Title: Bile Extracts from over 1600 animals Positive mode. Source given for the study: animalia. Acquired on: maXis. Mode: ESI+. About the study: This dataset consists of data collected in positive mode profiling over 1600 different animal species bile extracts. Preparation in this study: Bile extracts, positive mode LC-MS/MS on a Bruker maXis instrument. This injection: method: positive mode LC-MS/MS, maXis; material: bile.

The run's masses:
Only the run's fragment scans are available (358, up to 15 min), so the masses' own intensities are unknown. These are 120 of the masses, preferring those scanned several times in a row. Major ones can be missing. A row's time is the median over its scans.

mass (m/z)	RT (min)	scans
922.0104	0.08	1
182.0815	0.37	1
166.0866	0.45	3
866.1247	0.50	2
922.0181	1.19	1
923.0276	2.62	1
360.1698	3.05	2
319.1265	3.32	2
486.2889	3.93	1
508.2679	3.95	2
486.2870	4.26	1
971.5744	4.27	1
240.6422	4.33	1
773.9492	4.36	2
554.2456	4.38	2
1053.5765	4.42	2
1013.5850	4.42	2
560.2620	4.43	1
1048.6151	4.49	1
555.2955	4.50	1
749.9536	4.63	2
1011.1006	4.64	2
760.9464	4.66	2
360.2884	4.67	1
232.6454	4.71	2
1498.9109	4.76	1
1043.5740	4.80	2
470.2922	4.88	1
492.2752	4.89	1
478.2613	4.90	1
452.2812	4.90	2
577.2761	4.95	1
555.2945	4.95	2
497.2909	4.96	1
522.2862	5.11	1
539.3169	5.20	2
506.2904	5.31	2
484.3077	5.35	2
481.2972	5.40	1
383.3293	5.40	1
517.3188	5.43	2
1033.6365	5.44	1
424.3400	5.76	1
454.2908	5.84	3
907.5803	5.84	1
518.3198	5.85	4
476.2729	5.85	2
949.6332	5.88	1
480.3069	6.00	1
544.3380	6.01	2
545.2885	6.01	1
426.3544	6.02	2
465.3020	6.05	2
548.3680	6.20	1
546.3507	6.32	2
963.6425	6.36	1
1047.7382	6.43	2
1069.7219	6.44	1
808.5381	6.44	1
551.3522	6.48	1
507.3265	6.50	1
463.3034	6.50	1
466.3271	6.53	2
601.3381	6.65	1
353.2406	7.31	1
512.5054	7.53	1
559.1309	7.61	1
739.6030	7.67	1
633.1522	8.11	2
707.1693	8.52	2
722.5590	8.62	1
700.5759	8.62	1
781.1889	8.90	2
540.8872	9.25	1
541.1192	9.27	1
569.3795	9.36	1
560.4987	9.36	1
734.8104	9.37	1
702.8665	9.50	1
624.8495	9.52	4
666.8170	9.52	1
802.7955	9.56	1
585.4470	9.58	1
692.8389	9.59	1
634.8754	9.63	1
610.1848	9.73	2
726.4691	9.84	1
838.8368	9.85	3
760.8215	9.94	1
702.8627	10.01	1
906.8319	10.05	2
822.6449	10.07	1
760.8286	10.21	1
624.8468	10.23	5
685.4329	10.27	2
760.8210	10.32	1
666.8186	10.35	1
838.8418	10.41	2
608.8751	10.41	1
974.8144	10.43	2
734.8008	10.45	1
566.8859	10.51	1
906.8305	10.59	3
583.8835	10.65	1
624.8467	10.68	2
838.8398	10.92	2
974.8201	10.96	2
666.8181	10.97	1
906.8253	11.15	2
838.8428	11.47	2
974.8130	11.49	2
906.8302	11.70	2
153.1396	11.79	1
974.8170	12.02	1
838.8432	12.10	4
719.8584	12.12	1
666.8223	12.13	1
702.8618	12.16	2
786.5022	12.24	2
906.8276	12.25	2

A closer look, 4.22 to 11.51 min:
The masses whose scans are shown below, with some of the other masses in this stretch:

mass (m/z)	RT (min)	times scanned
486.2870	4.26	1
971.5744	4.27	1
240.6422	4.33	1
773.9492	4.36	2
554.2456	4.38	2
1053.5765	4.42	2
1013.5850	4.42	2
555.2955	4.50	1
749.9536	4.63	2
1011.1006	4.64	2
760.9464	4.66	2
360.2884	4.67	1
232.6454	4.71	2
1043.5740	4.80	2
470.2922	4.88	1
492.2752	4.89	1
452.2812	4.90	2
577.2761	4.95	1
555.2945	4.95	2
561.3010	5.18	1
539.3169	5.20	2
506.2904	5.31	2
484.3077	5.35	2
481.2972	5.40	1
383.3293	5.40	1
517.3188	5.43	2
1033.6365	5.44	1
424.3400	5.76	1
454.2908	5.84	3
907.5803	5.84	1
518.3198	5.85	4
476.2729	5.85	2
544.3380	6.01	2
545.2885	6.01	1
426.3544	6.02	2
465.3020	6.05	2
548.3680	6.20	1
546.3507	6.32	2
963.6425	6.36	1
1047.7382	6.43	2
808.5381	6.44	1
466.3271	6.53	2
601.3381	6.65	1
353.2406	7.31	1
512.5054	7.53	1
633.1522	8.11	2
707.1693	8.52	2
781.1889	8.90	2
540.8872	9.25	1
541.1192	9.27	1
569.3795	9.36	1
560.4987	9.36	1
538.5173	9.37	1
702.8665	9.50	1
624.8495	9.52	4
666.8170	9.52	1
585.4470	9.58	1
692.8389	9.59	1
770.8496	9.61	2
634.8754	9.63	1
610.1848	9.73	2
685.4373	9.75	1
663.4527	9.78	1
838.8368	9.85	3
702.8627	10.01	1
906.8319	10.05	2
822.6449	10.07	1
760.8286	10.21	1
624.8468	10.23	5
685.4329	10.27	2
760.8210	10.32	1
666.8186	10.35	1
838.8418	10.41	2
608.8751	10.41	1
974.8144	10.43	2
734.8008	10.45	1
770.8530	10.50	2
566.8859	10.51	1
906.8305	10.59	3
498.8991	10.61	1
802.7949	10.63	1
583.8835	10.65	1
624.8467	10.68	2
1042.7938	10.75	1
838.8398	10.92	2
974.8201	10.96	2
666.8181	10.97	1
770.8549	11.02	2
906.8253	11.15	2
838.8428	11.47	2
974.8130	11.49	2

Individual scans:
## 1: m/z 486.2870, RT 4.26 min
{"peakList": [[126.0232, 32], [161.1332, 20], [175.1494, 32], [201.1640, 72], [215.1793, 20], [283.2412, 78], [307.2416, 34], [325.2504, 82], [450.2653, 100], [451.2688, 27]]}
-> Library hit: CC(CC(=O)NCCS(=O)(=O)O)C1CCC2C3C(O)CC4CC(O)CCC4(C)C3CCC12C; C25H43NO6S; [M+H]+.
Peak assignments:
- m/z 450.2653 C25H40NO4S+
- m/z 325.2504 C23H33O+
- m/z 307.2416 C23H31+
- m/z 283.2412 C21H31+
- m/z 215.1793 C16H23+
- m/z 201.1640 C15H21+
- m/z 161.1332 C12H17+

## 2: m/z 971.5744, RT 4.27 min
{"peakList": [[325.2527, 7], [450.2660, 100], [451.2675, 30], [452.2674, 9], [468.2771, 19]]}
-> Comes out with scan 1, and the two masses fit one molecule, C25H43NO6S, as [M+H]+ there and [2M+H]+ here. That would make the ion C50H87N2O12S2+.

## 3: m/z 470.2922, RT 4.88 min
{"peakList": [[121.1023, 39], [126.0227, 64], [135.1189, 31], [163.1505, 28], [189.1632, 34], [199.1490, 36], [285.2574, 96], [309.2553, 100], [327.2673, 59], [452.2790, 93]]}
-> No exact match. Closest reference: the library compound, CC(CC(=O)NCCS(=O)(=O)O)C1CCC2C3C(O)CC4CC(O)CCC4(C)C3CCC12C ([M+H-H2O]+ 468.2778), shifted by +2.0157 (+H2). Ion formula C25H44NO5S+. Reads as two more hydrogens (a reduced form). The link is tentative.
Peak assignments:
- m/z 452.2790 C25H42NO4S+
- m/z 327.2673 C23H35O+
- m/z 309.2553 C23H33+
- m/z 285.2574 C21H33+
- m/z 199.1490 C15H19+
- m/z 189.1632 C14H21+
- m/z 126.0227 C2H8NO3S+
- m/z 121.1023 C9H13+

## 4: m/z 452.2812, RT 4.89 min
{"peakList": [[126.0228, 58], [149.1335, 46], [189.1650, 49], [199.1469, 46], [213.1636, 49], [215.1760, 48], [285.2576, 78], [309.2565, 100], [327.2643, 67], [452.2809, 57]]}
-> Ion formula C25H42NO4S+; adduct and structure open. (p = 0.99). Likely class: Steroids and steroid derivatives.
Peak assignments:
- m/z 452.2809 precursor
- m/z 309.2565 C23H33+
- m/z 285.2576 C21H33+
- m/z 213.1636 C16H21+
- m/z 199.1469 C15H19+
- m/z 189.1650 C14H21+
- m/z 149.1335 C11H17+
- m/z 126.0228 C2H8NO3S+

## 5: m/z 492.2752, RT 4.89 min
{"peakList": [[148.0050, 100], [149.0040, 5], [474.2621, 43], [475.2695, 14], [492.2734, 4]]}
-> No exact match. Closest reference: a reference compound, CC(CCC(=O)NCCS(=O)(=O)O)C1CCC2C3CCC4CCCCC4(C)C3CC(O)C12C ([M+Na]+ 506.2911), shifted by -14.0157 (-CH2). Ion C25H43NNaO5S+, neutral C25H43NO5S. Most simply one CH2 fewer (demethylated form or lower homolog), position undetermined.
Peak assignments:
- m/z 492.2734 precursor
- m/z 474.2621 C25H41NNaO4S+

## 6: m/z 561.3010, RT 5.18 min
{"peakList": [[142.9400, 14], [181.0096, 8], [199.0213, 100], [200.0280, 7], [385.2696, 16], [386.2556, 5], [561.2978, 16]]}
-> Likely formula C29H46O9 ([M+Na]+, ion C29H46NaO9+). (p = 0.95). Likely class: Steroids and steroid derivatives.
Chance of each structure for C29H46O9 [M+Na]+:
- CC(CC(=O)O)C1CCC2C3CCC4CC(OC5OC(C(=O)O)C(O)C(O)C5O)CCC4(C)C3CCC12C (in silico) (0.14)
- CC(CC(=O)OC1OC(C(=O)O)C(O)C(O)C1O)C1CCC2C3CCC4CC(O)CCC4(C)C3CCC12C (in silico) (0.04)
- other (0.82)
Peak assignments:
- m/z 561.2978 precursor
- m/z 385.2696 C23H38NaO3+
- m/z 199.0213 C6H8NaO6+
- m/z 181.0096 C6H6NaO5+

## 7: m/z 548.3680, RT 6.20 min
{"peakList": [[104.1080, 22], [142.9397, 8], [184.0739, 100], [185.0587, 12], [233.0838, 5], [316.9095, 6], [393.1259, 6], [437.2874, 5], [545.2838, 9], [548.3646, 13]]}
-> [M+H]+ of LPC 20:2, C28H54NO7P (rule-based lipid annotation). The chain is known only by its carbons and double bonds.
Peak assignments:
- m/z 548.3646 precursor
- m/z 104.1080 C5H14NO+

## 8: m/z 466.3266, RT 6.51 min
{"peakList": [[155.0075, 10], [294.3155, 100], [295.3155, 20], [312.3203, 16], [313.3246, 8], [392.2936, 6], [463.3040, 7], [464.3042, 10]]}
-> LPE O-18:1, C23H48NO6P, [M+H]+ (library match). Double-bond position and branching are not determined. Class: ether lysophosphatidylethanolamine.
Peak assignments:
- m/z 392.2936 C20H43NO4P+
- m/z 294.3155 C20H40N+

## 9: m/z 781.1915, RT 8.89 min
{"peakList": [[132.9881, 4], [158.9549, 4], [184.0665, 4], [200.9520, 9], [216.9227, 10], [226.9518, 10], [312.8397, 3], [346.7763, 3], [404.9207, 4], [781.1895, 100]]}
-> Likely siloxane background ion. A better scan would help confirm this. (p = 0.93)

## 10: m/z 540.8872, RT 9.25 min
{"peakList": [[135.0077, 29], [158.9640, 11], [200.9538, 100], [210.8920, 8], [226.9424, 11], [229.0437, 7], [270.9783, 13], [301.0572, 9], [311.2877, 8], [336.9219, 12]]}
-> Likely inorganic or metal-containing ion. A better scan would help confirm this. (p = 0.74)

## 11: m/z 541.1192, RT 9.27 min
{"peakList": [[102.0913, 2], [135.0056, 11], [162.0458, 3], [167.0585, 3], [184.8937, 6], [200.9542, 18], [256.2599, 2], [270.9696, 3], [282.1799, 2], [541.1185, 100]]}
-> Likely siloxane background ion. A better scan would help confirm this. (p = 0.93)

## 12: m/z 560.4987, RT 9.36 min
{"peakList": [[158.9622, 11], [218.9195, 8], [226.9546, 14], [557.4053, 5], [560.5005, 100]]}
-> Ion formula C34H67NNaO3+; adduct and structure open. This ion alone may not settle the call.

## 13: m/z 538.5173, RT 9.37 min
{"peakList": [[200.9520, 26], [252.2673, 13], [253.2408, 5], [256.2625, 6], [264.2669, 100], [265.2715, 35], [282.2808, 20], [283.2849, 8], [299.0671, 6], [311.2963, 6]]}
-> ceramide; Cer 18:1;O2/16:0; C34H67NO3; [M+H]+. Double-bond positions are not determined.
Peak assignments:
- m/z 311.2963 C20H39O2+
- m/z 282.2808 C18H36NO+
- m/z 264.2669 C18H34N+
- m/z 256.2625 C16H34NO+
- m/z 252.2673 C17H34N+

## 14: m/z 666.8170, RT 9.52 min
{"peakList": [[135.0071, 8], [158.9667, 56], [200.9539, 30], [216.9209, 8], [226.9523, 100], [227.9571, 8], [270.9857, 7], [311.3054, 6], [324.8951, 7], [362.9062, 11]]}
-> Likely inorganic or metal-containing ion. (p = 0.80)

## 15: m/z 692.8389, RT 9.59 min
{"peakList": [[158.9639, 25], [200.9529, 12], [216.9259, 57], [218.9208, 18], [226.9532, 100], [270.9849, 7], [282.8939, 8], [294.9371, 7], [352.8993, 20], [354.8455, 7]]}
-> Likely inorganic or metal-containing ion. (p = 0.80)

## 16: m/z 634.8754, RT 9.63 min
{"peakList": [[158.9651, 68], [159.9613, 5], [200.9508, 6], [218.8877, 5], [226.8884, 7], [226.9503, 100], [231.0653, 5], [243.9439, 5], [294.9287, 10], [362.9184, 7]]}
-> Likely salt cluster ion. (p = 0.80)

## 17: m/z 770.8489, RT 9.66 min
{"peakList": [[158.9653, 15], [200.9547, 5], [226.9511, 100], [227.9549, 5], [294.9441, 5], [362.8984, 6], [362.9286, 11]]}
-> Likely salt cluster ion. (p = 0.90)

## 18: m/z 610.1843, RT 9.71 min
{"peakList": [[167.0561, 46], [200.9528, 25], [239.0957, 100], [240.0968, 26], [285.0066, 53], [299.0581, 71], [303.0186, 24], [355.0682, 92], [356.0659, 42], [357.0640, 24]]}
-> Likely siloxane background ion. A better scan would help confirm this. (p = 0.93)

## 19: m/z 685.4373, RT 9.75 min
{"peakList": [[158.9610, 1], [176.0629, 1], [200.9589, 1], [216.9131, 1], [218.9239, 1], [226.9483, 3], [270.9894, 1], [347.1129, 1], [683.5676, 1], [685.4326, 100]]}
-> Ion formula C42H63NaO4P+; adduct and structure open. This ion alone may not settle the call.

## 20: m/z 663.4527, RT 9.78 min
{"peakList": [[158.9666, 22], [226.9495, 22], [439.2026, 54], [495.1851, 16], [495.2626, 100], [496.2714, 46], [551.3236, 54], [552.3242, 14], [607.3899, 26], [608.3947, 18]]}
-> [M+H]+ of C42H63O4P, probably Tris(2,4-di-tert-butylphenyl)phosphate, CC(C)(C)c1ccc(OP(=O)(Oc2ccc(C(C)(C)C)cc2C(C)(C)C)Oc2ccc(C(C)(C)C)cc2C(C)(C)C)c(C(C)(C)C)c1. (p = 0.80). Likely class: Organic phosphoric acids and derivatives.
Chance of each structure for C42H63O4P [M+H]+:
- Tris(2,4-di-tert-butylphenyl)phosphate, CC(C)(C)c1ccc(OP(=O)(Oc2ccc(C(C)(C)C)cc2C(C)(C)C)Oc2ccc(C(C)(C)C)cc2C(C)(C)C)c(C(C)(C)C)c1 (0.80)
- other (0.20)
Peak assignments:
- m/z 607.3899 C38H56O4P+
- m/z 551.3236 C34H48O4P+
- m/z 495.2626 C30H40O4P+
- m/z 439.2026 C26H32O4P+

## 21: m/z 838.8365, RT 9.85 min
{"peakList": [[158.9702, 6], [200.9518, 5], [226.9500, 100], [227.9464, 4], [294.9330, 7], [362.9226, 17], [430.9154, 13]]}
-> Likely salt cluster ion. (p = 0.89)

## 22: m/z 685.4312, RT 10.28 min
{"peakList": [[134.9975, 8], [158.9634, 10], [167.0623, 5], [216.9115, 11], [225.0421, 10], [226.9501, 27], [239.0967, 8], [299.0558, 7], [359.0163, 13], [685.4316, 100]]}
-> Likely siloxane background ion. A better scan would help confirm this. (p = 0.93)

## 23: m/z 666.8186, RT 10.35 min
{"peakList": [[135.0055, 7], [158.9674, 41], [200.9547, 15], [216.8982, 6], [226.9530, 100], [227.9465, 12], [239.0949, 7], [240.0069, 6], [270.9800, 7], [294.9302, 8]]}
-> Likely inorganic or metal-containing ion. (p = 0.80)

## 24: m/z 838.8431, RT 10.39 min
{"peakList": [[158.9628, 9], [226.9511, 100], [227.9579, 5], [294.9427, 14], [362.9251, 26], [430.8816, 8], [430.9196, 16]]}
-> Likely salt cluster ion. (p = 0.89)

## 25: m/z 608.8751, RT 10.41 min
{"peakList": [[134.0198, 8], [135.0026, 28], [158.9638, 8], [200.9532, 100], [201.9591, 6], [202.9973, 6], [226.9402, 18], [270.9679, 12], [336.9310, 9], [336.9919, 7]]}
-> Likely inorganic or metal-containing ion. (p = 0.80)

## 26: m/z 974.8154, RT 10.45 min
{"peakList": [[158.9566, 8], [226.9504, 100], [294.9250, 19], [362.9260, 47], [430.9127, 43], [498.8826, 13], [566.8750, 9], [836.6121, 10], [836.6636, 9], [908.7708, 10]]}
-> Best ion formula, uncertain: C63H108NO6+. A better scan would help confirm this. Much of the strong signal is not assigned to this ion.

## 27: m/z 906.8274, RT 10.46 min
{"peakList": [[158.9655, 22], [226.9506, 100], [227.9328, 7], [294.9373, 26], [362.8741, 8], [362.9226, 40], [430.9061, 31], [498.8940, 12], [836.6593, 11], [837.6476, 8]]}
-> Likely salt cluster ion. A better scan would help confirm this. (p = 0.88)

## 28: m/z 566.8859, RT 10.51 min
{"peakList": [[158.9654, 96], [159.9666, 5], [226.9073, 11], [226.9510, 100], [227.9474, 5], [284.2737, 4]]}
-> Likely salt cluster ion. (p = 0.80)

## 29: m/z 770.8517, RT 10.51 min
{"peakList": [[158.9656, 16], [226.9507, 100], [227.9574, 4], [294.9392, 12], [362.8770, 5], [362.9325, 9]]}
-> Likely salt cluster ion. (p = 0.90)

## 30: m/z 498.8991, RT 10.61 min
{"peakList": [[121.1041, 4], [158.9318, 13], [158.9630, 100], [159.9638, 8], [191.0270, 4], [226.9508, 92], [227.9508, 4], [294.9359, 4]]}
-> Likely salt cluster ion. (p = 0.80)

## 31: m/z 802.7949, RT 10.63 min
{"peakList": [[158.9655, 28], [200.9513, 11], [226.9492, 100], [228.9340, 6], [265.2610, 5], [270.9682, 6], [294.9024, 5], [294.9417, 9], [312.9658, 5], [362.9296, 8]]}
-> Probably not a sample metabolite as such: salt cluster ion, C9H13O20Cl2Na11K+. (p = 0.68)

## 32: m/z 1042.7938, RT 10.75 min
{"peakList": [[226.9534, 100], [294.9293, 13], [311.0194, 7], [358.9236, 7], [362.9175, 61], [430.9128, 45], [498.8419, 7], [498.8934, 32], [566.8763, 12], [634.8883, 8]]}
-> Best ion formula, uncertain: C64H109NNaO8+. This ion alone may not settle the call. Much of the strong signal is not assigned to this ion.

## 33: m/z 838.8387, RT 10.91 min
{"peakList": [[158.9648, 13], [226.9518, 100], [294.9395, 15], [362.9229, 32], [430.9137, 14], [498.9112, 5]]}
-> Likely salt cluster ion. (p = 0.89)

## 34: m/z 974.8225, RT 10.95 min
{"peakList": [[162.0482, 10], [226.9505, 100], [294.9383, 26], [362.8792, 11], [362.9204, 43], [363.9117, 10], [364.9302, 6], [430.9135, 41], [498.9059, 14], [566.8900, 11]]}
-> Best ion formula, uncertain: C63H108NO6+. A better scan would help confirm this. Much of the strong signal is not assigned to this ion.

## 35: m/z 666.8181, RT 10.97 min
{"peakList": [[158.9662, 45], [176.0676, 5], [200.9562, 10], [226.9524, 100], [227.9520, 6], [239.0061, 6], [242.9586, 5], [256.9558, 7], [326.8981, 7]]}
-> Likely inorganic or metal-containing ion. (p = 0.80)

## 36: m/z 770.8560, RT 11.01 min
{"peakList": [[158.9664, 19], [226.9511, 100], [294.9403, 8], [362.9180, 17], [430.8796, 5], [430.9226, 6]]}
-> Likely salt cluster ion. (p = 0.90)

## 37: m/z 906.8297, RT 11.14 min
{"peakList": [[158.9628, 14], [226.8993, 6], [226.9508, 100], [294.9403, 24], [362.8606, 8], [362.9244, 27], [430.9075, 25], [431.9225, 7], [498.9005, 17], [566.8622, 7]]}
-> Likely salt cluster ion. A better scan would help confirm this. (p = 0.88)

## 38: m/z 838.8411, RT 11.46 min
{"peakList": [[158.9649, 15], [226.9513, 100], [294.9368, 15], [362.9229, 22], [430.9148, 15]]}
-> Likely salt cluster ion. (p = 0.89)

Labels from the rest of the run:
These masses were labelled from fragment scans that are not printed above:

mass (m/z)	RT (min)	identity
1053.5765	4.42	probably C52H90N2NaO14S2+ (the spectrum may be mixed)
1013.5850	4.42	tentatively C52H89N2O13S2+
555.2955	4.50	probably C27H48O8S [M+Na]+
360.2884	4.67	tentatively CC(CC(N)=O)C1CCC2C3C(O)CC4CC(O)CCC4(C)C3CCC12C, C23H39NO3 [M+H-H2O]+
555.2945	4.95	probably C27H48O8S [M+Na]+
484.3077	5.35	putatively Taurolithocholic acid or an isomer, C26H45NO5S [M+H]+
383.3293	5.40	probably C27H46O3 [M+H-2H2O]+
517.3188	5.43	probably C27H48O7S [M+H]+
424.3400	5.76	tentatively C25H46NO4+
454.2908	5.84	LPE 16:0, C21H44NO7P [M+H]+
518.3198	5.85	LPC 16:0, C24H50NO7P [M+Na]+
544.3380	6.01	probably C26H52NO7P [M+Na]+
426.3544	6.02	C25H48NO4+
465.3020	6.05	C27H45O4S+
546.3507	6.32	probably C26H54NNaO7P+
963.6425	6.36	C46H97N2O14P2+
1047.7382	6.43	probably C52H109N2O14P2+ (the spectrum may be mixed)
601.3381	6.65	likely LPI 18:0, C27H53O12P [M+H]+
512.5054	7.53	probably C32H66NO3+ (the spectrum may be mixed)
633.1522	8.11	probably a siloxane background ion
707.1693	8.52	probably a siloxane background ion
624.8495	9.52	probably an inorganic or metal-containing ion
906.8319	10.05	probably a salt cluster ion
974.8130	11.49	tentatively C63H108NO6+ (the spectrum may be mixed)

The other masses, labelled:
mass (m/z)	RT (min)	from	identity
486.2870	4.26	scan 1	putatively CC(CC(=O)NCCS(=O)(=O)O)C1CCC2C3C(O)CC4CC(O)CCC4(C)C3CCC12C, C25H43NO6S [M+H]+
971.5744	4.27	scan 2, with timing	probably [2M+H]+ of the molecule that gives 486.2870 (C25H43NO6S)
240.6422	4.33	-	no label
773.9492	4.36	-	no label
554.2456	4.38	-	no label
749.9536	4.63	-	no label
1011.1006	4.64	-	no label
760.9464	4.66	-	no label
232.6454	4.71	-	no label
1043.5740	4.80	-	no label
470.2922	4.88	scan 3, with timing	probably [M+H]+ of the molecule that gives 492.2752 (C25H43NO5S)
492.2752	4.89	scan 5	probably C25H43NO5S [M+Na]+
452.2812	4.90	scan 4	C25H42NO4S+
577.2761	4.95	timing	probably [M+2Na-H]+ of the molecule that gives 555.2945 (C27H48O8S)
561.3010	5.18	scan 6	probably C29H46O9 [M+Na]+
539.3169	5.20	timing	probably [M+H]+ of the molecule that gives 561.3010 (C29H46O9)
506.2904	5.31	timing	probably [M+Na]+ of the molecule that gives 484.3077 (putatively Taurolithocholic acid or an isomer)
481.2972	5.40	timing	probably [M+H-2H2O]+ of the molecule that gives 517.3188 (C27H48O7S)
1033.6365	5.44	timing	probably [2M+H]+ of the molecule that gives 517.3188 (C27H48O7S)
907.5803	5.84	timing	probably [2M+H]+ of the molecule that gives 454.2908 (LPE 16:0)
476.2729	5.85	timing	probably [M+Na]+ of the molecule that gives 454.2908 (LPE 16:0)
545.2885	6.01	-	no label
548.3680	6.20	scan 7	LPC 20:2, C28H54NO7P [M+H]+
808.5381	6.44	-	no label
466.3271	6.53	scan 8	putatively LPE O-18:1, C23H48NO6P [M+H]+
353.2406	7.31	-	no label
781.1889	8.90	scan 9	probably a siloxane background ion
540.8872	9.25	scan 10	probably an inorganic or metal-containing ion
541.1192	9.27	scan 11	probably a siloxane background ion
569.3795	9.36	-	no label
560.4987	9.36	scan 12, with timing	probably [M+Na]+ of the molecule that gives 538.5173 (Cer 18:1;O2/16:0)
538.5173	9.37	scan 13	Cer 18:1;O2/16:0, C34H67NO3 [M+H]+
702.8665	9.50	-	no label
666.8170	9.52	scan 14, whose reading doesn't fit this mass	no label
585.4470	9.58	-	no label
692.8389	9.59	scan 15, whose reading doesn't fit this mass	no label
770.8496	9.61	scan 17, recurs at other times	probably a salt cluster ion (perhaps background, or a peak's tail)
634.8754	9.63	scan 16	probably a salt cluster ion
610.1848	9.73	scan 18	probably a siloxane background ion
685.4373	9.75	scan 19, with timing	probably [M+Na]+ of the molecule that gives 663.4527 (likely Tris(2,4-di-tert-butylphenyl)phosphate), usually a lab contaminant
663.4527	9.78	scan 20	likely Tris(2,4-di-tert-butylphenyl)phosphate, C42H63O4P [M+H]+, usually a lab contaminant
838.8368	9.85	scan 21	probably a salt cluster ion
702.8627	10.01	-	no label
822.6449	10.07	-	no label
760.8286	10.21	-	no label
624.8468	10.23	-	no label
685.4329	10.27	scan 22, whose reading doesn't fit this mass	no label
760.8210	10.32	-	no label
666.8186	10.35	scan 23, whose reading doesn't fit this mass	no label
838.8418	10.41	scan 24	probably a salt cluster ion
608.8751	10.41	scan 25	probably an inorganic or metal-containing ion
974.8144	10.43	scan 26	tentatively C63H108NO6+ (the spectrum may be mixed)
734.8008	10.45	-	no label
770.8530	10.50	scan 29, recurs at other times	probably a salt cluster ion (perhaps background, or a peak's tail)
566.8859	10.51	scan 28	probably a salt cluster ion
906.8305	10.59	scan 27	probably a salt cluster ion
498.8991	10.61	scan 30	probably a salt cluster ion
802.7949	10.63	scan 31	probably a salt cluster ion
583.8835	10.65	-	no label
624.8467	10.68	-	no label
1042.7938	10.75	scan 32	tentatively C64H109NNaO8+ (the spectrum may be mixed)
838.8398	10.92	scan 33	probably a salt cluster ion
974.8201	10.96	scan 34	tentatively C63H108NO6+ (the spectrum may be mixed)
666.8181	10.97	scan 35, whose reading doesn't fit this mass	no label
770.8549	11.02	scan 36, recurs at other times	probably a salt cluster ion (perhaps background, or a peak's tail)
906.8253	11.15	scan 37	probably a salt cluster ion
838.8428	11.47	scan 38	probably a salt cluster ion

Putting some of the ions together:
- At 4.26 min, 2 masses probably come from one molecule, putatively CC(CC(=O)NCCS(=O)(=O)O)C1CCC2C3C(O)CC4CC(O)CCC4(C)C3CCC12C (C25H43NO6S): 486.2870 [M+H]+ and 971.5744 [2M+H]+.
- At 4.89 min, 2 masses probably come from one molecule, C25H43NO5S: 492.2752 [M+Na]+ and 470.2922 [M+H]+.
- At 4.95 min, 2 masses probably come from one molecule, C27H48O8S: 555.2945 [M+Na]+ and 577.2761 [M+2Na-H]+.
- At 5.18 min, 2 masses probably come from one molecule, C29H46O9: 561.3010 [M+Na]+ and 539.3169 [M+H]+.
- At 5.35 min, 2 masses probably come from one molecule, putatively Taurolithocholic acid or an isomer (C26H45NO5S): 484.3077 [M+H]+ and 506.2904 [M+Na]+.
- At 5.43 min, 3 masses probably come from one molecule, C27H48O7S: 517.3188 [M+H]+, 481.2972 [M+H-2H2O]+ and 1033.6365 [2M+H]+.
- At 5.84 min, 3 masses probably come from one molecule, LPE 16:0 (C21H44NO7P): 454.2908 [M+H]+, 476.2729 [M+Na]+ and 907.5803 [2M+H]+.
- At 9.37 min, 2 masses probably come from one molecule, Cer 18:1;O2/16:0 (C34H67NO3): 538.5173 [M+H]+ and 560.4987 [M+Na]+.
- At 9.78 min, 2 masses probably come from one molecule, likely Tris(2,4-di-tert-butylphenyl)phosphate (C42H63O4P), usually a lab contaminant: 663.4527 [M+H]+ and 685.4373 [M+Na]+.